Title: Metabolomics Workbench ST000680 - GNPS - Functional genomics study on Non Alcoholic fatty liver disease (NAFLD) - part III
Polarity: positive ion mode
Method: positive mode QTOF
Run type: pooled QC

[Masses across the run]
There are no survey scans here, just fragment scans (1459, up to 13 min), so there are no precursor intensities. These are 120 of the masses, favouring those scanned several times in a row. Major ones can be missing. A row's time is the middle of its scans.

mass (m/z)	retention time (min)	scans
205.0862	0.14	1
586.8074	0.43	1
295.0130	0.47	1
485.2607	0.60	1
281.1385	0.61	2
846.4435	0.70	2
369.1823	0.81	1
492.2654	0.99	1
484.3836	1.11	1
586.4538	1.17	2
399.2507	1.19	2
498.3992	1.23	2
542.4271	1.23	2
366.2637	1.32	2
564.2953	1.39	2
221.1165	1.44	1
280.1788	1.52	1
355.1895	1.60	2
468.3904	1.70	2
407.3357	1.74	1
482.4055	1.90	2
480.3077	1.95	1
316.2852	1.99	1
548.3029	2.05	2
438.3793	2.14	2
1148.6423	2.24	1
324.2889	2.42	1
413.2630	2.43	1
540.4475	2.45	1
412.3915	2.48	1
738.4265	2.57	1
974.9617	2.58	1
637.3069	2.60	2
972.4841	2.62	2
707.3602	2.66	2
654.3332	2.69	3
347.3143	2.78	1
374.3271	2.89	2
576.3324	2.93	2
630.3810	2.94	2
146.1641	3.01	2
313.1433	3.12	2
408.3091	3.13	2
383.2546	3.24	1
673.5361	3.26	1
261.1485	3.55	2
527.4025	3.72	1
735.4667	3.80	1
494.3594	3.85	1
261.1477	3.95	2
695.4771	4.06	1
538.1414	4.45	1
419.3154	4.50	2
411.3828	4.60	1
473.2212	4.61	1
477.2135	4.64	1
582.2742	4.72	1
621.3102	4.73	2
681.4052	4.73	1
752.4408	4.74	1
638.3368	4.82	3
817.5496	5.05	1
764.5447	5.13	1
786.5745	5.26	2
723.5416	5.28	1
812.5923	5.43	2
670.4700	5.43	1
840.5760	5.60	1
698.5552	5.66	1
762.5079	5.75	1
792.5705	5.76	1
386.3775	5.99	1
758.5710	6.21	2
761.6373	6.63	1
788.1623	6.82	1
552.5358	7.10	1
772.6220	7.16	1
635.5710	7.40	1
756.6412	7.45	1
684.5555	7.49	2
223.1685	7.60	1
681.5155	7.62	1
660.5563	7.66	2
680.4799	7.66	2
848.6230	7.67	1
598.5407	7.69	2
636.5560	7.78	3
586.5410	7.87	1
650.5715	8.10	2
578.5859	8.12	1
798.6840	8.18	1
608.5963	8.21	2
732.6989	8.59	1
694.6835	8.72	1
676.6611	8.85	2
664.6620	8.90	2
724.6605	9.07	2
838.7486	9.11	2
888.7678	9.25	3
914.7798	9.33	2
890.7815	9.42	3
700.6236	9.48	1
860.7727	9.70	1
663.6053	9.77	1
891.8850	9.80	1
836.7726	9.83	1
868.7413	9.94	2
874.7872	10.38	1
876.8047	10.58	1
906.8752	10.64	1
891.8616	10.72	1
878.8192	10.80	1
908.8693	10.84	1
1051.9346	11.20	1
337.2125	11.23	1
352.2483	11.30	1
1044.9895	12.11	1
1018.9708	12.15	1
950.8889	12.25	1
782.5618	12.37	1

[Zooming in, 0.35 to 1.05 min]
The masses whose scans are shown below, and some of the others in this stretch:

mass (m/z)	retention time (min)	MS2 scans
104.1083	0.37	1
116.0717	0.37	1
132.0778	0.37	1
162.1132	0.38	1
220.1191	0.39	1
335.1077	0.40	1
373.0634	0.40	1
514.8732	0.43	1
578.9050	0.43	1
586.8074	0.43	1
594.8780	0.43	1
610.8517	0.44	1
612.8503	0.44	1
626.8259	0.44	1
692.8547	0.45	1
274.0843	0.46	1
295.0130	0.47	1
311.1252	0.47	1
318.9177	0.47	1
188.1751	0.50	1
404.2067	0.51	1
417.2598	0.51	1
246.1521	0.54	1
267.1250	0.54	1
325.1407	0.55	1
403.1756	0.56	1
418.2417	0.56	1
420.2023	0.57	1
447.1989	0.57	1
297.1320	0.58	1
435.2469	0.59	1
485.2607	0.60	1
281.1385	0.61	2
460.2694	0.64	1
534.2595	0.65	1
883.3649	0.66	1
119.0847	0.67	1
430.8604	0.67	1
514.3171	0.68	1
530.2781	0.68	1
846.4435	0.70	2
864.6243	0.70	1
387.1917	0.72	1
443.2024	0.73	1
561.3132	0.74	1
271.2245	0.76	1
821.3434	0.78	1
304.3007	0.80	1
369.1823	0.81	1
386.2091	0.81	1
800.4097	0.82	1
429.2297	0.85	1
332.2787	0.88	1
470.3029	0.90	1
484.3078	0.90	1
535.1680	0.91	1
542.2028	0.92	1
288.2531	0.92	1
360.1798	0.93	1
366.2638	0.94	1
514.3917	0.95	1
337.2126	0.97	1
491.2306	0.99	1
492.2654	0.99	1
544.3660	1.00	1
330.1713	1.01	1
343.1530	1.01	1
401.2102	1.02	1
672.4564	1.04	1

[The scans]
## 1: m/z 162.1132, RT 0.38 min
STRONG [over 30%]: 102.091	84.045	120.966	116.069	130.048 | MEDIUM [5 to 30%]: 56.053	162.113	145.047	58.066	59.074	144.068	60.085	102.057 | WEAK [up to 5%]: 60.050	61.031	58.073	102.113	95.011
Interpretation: Composition C7H16NO3+; not identified further. This scan alone may not settle the call.
Peak formulas, by exact mass:
  58.066: C3H8N+ loss of C4H8O3
  84.045: C4H6NO+
  102.091: C5H12NO+ loss of C2H4O2
  162.113: precursor

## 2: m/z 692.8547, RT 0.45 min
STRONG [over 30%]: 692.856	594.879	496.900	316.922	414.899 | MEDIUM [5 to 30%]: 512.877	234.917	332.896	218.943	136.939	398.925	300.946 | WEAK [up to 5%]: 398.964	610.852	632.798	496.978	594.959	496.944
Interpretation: Reads as inorganic or metal-containing ion.

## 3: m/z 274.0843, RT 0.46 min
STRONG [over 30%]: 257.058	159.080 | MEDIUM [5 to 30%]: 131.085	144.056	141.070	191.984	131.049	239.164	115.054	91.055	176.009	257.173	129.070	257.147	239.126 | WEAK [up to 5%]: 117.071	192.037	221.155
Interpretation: Tentative composition C11H17NO5P+.
Peak formulas, by exact mass:
  91.055: C7H7+ loss of C4H10NO5P
  115.054: C9H7+
  117.071: C9H9+ loss of C2H8NO5P
  129.070: C10H9+
  131.049: C9H7O+
  131.085: C10H11+ loss of CH6NO5P
  141.070: C11H9+
  257.058: C11H14O5P+ loss of NH3

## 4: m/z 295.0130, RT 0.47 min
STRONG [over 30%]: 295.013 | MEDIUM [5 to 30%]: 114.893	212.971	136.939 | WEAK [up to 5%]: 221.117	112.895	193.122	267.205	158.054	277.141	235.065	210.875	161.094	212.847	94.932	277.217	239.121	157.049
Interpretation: Reads as inorganic or metal-containing ion. This scan alone may not settle the call.

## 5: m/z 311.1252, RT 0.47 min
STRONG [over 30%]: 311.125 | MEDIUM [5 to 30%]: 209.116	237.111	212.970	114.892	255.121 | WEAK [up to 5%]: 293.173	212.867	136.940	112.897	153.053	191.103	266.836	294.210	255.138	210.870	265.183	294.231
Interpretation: Tentative composition C14H19N2O6+. The call may need more than this one scan.
Peak formulas, by exact mass:
  191.103: C7H15N2O4+ loss of C7H4O2
  209.116: C12H17O3+ loss of C2H2N2O3
  237.111: C13H17O4+ loss of CH2N2O2
  255.121: C13H19O5+ loss of CN2O
  311.125: precursor

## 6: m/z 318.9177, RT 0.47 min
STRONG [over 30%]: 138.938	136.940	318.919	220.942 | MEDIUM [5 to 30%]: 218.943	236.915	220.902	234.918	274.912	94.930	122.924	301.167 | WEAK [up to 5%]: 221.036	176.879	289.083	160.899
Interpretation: Reads as inorganic or metal-containing ion.

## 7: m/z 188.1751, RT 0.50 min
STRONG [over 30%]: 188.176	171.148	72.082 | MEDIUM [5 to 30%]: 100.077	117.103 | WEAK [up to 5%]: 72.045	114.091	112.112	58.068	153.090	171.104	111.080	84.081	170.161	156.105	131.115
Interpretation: Composition C9H22N3O+; not identified further. This scan alone may not settle the call.

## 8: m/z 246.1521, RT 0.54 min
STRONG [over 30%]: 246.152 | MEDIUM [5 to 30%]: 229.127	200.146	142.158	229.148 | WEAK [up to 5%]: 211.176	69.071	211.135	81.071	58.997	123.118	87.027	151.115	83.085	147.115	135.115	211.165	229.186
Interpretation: Tentatively 2-octyl-1,3-thiazolidine-4-carboxylic acid, CCCCCCCCC1NC(C(=O)O)CS1 (C12H23NO2S, [M+H]+). This scan alone may not settle the call.
Chance of each structure for C12H23NO2S [M+H]+:
  2-octyl-1,3-thiazolidine-4-carboxylic acid, CCCCCCCCC1NC(C(=O)O)CS1, p=0.62
  something else, p=0.38
Peak formulas, by exact mass:
  81.071: C6H9+ loss of C6H15NO2S
  83.085: C6H11+ loss of C6H13NO2S
  87.027: C4H7S+ loss of C8H17NO2
  123.118: C9H15+ loss of C3H9NO2S
  142.158: C9H20N+ loss of C3H4O2S
  200.146: C11H22NS+ loss of CH2O2
  229.127: C12H21O2S+ loss of NH3
  246.152: precursor

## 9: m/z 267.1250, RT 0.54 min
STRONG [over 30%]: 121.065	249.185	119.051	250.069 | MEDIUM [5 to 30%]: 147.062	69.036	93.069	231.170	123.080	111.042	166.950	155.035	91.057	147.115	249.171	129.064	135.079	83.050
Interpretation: By mass alone: 83.050 C5H7O+. No confident formula. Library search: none.

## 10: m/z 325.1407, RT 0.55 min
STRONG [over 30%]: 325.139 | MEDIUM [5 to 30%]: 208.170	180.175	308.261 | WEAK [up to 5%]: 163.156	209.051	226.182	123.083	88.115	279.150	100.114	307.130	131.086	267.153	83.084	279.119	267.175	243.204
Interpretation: Mass differences fit H2O to 307.130. By mass alone: 163.156 C6H19N4O+, 131.086 C10H11+, 83.084 C6H11+. No confident formula. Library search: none.

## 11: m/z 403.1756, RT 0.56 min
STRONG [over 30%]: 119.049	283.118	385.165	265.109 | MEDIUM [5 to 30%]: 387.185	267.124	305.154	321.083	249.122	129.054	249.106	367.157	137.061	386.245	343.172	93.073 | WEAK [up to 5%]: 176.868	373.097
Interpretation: Mass differences fit H2O to 385.165. Formula candidates: C20H24FN4O4+ 0.60. If right, neutral C20H23FN4O4, [M+H]+. If C20H24FN4O4+: assigned product ions: 385.165 C20H22FN4O3+, 367.157 C20H20FN4O2+, 305.154 C18H22FO3+, 283.118 C15H15N4O2+, 249.122 C13H17N2O3+, 249.106 C18H14F+, 129.054 C6H9O3+, 119.049 C8H7O+. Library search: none.

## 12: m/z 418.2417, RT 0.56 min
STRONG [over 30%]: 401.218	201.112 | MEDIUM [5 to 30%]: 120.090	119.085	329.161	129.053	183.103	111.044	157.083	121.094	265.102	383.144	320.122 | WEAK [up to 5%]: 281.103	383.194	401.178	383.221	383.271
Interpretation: Formula candidates: C18H37NNaO8+ 0.22. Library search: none.

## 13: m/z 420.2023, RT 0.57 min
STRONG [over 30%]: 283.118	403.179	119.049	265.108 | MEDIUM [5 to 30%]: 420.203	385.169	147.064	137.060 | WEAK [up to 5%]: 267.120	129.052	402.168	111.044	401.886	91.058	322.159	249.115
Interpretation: No confident formula. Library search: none.

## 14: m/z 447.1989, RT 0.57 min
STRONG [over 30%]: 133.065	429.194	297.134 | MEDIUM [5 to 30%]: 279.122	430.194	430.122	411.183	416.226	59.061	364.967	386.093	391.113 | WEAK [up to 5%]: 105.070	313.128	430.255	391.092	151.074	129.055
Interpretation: C24H31O8+; most likely C24H30O8 as [M+H]+. No structure assigned. This scan alone may not settle the call.
Peak formulas, by exact mass:
  105.070: C8H9+
  133.065: C9H9O+
  279.122: C15H19O5+ loss of C9H12O3
  297.134: C15H21O6+ loss of C9H10O2
  313.128: C15H21O7+ loss of C9H10O
  411.183: C24H27O6+ loss of 2 H2O
  429.194: C24H29O7+ loss of H2O

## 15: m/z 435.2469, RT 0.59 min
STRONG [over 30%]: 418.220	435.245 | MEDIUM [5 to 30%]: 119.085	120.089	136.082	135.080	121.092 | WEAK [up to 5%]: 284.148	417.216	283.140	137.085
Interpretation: Mass differences fit NH3 to 418.220. By mass alone: 119.085 C9H11+. No confident formula. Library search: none.

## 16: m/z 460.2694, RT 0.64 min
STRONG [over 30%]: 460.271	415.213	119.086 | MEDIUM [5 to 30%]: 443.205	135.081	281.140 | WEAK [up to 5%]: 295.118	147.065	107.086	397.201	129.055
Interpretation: Tentative composition C26H38NO6+.
Peak formulas, by exact mass:
  119.086: C9H11+
  135.081: C9H11O+
  281.140: C15H21O5+ loss of C11H17NO
  415.213: C24H31O6+ loss of C2H7N
  460.271: precursor

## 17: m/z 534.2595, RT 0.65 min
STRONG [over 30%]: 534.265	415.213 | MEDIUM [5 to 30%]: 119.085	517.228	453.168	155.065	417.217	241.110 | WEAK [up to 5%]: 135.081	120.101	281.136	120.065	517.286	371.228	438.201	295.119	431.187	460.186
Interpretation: By mass alone: 135.081 C9H11O+, 120.065 C4H10NO3+, 119.085 C9H11+. No confident formula. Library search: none.

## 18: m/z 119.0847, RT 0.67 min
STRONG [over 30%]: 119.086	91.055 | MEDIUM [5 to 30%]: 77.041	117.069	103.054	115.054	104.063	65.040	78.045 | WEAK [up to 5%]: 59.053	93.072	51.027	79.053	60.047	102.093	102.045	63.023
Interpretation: By mass alone: 103.054 C8H7+, 91.055 C7H7+. No confident formula. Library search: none.

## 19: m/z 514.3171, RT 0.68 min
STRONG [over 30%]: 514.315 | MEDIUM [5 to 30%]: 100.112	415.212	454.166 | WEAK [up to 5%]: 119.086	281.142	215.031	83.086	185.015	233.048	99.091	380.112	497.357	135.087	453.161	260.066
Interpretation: By mass alone: 119.086 C9H11+, 100.112 C6H14N+, 99.091 C5H11N2+, 83.086 C6H11+. No confident formula. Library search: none.

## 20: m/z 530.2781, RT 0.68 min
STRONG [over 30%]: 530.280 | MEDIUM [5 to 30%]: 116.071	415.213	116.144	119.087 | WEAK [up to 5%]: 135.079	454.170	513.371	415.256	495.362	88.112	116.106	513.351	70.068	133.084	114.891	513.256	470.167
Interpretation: By mass alone: 116.144 C7H18N+, 116.071 C5H10NO2+, 88.112 C5H14N+. No confident formula. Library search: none.

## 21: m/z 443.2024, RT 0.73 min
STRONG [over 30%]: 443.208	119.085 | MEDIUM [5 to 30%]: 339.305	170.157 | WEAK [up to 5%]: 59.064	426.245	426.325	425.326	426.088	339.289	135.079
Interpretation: By mass alone: 119.085 C9H11+. No confident formula. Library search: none.

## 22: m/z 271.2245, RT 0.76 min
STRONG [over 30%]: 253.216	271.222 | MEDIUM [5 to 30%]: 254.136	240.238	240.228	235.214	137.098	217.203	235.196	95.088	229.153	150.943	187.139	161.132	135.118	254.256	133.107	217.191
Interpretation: No confident formula. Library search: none.

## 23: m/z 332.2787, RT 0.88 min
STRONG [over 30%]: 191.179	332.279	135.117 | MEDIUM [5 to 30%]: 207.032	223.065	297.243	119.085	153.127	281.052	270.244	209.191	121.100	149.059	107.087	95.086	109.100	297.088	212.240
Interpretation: Reads as metal adduct ion. This scan alone may not settle the call.

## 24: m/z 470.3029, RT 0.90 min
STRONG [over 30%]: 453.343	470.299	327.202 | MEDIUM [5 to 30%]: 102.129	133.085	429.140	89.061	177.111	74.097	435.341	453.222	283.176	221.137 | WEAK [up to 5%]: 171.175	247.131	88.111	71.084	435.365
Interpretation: By mass alone: 102.129 C6H16N+, 89.061 C4H9O2+, 74.097 C4H12N+. No confident formula. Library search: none.

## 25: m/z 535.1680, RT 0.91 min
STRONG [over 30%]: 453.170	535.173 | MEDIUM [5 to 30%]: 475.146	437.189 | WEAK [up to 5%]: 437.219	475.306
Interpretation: Mass differences fit C2H4O2 to 475.146, H3PO4 to 437.189. No confident formula. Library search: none.

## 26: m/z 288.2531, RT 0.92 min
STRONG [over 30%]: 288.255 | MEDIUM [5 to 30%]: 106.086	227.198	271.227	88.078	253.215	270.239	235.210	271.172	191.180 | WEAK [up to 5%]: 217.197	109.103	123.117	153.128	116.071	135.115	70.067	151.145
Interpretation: Tentative composition C16H34NO3+. This scan alone may not settle the call.

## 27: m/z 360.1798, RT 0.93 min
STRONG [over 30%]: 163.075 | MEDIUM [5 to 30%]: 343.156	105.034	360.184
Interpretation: Tentatively Di(propylene glycol) dibenzoate, CC(COCC(C)OC(=O)c1ccccc1)OC(=O)c1ccccc1 or a related isomer (C20H22O5, [M+NH4]+).
Chance of each structure for C20H22O5 [M+NH4]+:
  Di(propylene glycol) dibenzoate, CC(COCC(C)OC(=O)c1ccccc1)OC(=O)c1ccccc1, p=0.40
  3-(3-benzoyloxypropoxy)propyl benzoate, O=C(OCCCOCCCOC(=O)c1ccccc1)c1ccccc1, p=0.08
  2-(2-benzoyloxypropoxy)propyl benzoate, CC(COC(=O)c1ccccc1)OCC(C)OC(=O)c1ccccc1, p=0.04
  2-(1-benzoyloxypropan-2-yloxy)propyl benzoate, CC(COC(=O)c1ccccc1)OC(C)COC(=O)c1ccccc1, p=0.03
  something else, p=0.45
Peak formulas, by exact mass:
  105.034: C7H5O+
  163.075: C10H11O2+ loss of C10H15NO3
  343.156: C20H23O5+ loss of NH3
  360.184: precursor

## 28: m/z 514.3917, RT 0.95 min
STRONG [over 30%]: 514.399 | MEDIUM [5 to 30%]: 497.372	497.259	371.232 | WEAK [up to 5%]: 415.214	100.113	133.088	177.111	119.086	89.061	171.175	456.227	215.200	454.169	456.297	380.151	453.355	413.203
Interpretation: Tentatively CCCCCCCCCOCCOCCOCCOCCOCCOCCOCCOCCO (C25H52O9, [M+NH4]+).
Chance of each structure for C25H52O9 [M+NH4]+:
  CCCCCCCCCOCCOCCOCCOCCOCCOCCOCCOCCO, p=0.56
  something else, p=0.44
Peak formulas, by exact mass:
  89.061: C4H9O2+
  119.086: C9H11+
  171.175: C11H23O+
  177.111: C8H17O4+
  215.200: C13H27O2+
  497.372: C25H53O9+ loss of NH3
  514.399: precursor

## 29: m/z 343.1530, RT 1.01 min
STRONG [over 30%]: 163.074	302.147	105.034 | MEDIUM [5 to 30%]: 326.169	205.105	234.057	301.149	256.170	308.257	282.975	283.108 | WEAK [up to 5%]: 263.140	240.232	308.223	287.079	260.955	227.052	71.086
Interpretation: Elutes with scan 27, and the two masses fit one molecule, C20H22O5, as [M+NH4]+ there and [M+H]+ here. Tentatively Di(propylene glycol) dibenzoate, CC(COCC(C)OC(=O)c1ccccc1)OC(=O)c1ccccc1 or a related isomer (C20H22O5, [M+H]+). This scan alone may not settle the call.
Chance of each structure for C20H22O5 [M+H]+:
  Di(propylene glycol) dibenzoate, CC(COCC(C)OC(=O)c1ccccc1)OC(=O)c1ccccc1, p=0.30
  3-(3-benzoyloxypropoxy)propyl benzoate, O=C(OCCCOCCCOC(=O)c1ccccc1)c1ccccc1, p=0.03
  2-(2-benzoyloxypropoxy)propyl benzoate, CC(COC(=O)c1ccccc1)OCC(C)OC(=O)c1ccccc1, p=0.03
  something else, p=0.64
Peak formulas, by exact mass:
  105.034: C7H5O+
  163.074: C10H11O2+ loss of C10H12O3

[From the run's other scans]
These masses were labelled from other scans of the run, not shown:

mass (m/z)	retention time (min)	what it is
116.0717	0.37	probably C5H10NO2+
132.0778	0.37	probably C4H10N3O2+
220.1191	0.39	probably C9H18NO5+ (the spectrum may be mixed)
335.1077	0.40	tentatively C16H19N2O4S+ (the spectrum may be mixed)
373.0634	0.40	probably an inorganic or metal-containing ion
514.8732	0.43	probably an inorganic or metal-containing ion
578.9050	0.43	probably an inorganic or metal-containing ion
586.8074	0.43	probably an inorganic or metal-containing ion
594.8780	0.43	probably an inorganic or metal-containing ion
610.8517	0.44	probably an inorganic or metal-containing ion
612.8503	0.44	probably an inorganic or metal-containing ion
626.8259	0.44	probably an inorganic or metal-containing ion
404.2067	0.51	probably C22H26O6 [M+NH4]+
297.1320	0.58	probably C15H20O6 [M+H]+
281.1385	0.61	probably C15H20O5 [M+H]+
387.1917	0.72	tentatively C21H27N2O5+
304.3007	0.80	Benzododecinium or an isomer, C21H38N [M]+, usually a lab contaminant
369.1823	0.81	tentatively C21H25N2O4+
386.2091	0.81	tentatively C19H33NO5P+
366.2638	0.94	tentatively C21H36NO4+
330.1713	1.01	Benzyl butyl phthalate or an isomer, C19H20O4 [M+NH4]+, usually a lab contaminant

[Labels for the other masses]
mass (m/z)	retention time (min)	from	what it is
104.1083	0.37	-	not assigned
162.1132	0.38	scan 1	probably C7H16NO3+
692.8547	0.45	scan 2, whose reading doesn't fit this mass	not assigned
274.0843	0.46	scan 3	tentatively C11H17NO5P+
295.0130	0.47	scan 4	probably an inorganic or metal-containing ion
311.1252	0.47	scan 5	tentatively C14H19N2O6+
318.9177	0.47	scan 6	probably an inorganic or metal-containing ion
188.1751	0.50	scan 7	probably C9H22N3O+
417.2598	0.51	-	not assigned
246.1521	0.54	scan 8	tentatively 2-octyl-1,3-thiazolidine-4-carboxylic acid, C12H23NO2S [M+H]+
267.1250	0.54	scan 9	not assigned
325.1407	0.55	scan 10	not assigned
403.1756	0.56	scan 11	not assigned
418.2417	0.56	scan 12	not assigned
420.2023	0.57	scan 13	not assigned
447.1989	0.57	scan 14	probably C24H30O8 [M+H]+
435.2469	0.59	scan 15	not assigned
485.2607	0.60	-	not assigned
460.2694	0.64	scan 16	tentatively C26H38NO6+
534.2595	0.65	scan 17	not assigned
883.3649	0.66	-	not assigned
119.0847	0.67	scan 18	not assigned
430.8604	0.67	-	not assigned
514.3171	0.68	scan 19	not assigned
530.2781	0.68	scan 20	not assigned
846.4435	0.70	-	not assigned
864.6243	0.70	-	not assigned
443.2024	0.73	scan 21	not assigned
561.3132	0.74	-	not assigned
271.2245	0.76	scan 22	not assigned
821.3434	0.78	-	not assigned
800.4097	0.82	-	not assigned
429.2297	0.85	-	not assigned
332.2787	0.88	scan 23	probably a metal adduct ion
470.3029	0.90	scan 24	not assigned
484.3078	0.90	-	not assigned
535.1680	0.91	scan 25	not assigned
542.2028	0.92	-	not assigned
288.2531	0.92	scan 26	tentatively C16H34NO3+
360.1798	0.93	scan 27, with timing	probably [M+NH4]+ of the molecule that gives 343.1530 (tentatively Di(propylene glycol) dibenzoate or an isomer), usually a lab contaminant
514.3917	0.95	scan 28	tentatively CCCCCCCCCOCCOCCOCCOCCOCCOCCOCCOCCO, C25H52O9 [M+NH4]+, usually a lab contaminant
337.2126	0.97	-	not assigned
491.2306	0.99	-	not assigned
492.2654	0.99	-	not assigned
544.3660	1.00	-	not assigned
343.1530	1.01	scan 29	tentatively Di(propylene glycol) dibenzoate or an isomer, C20H22O5 [M+H]+, usually a lab contaminant
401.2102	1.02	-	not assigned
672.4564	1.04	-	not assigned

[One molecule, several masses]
- At 1.01 min, 2 masses probably come from one molecule, tentatively Di(propylene glycol) dibenzoate or an isomer (C20H22O5), usually a lab contaminant: 343.1530 [M+H]+ and 360.1798 [M+NH4]+.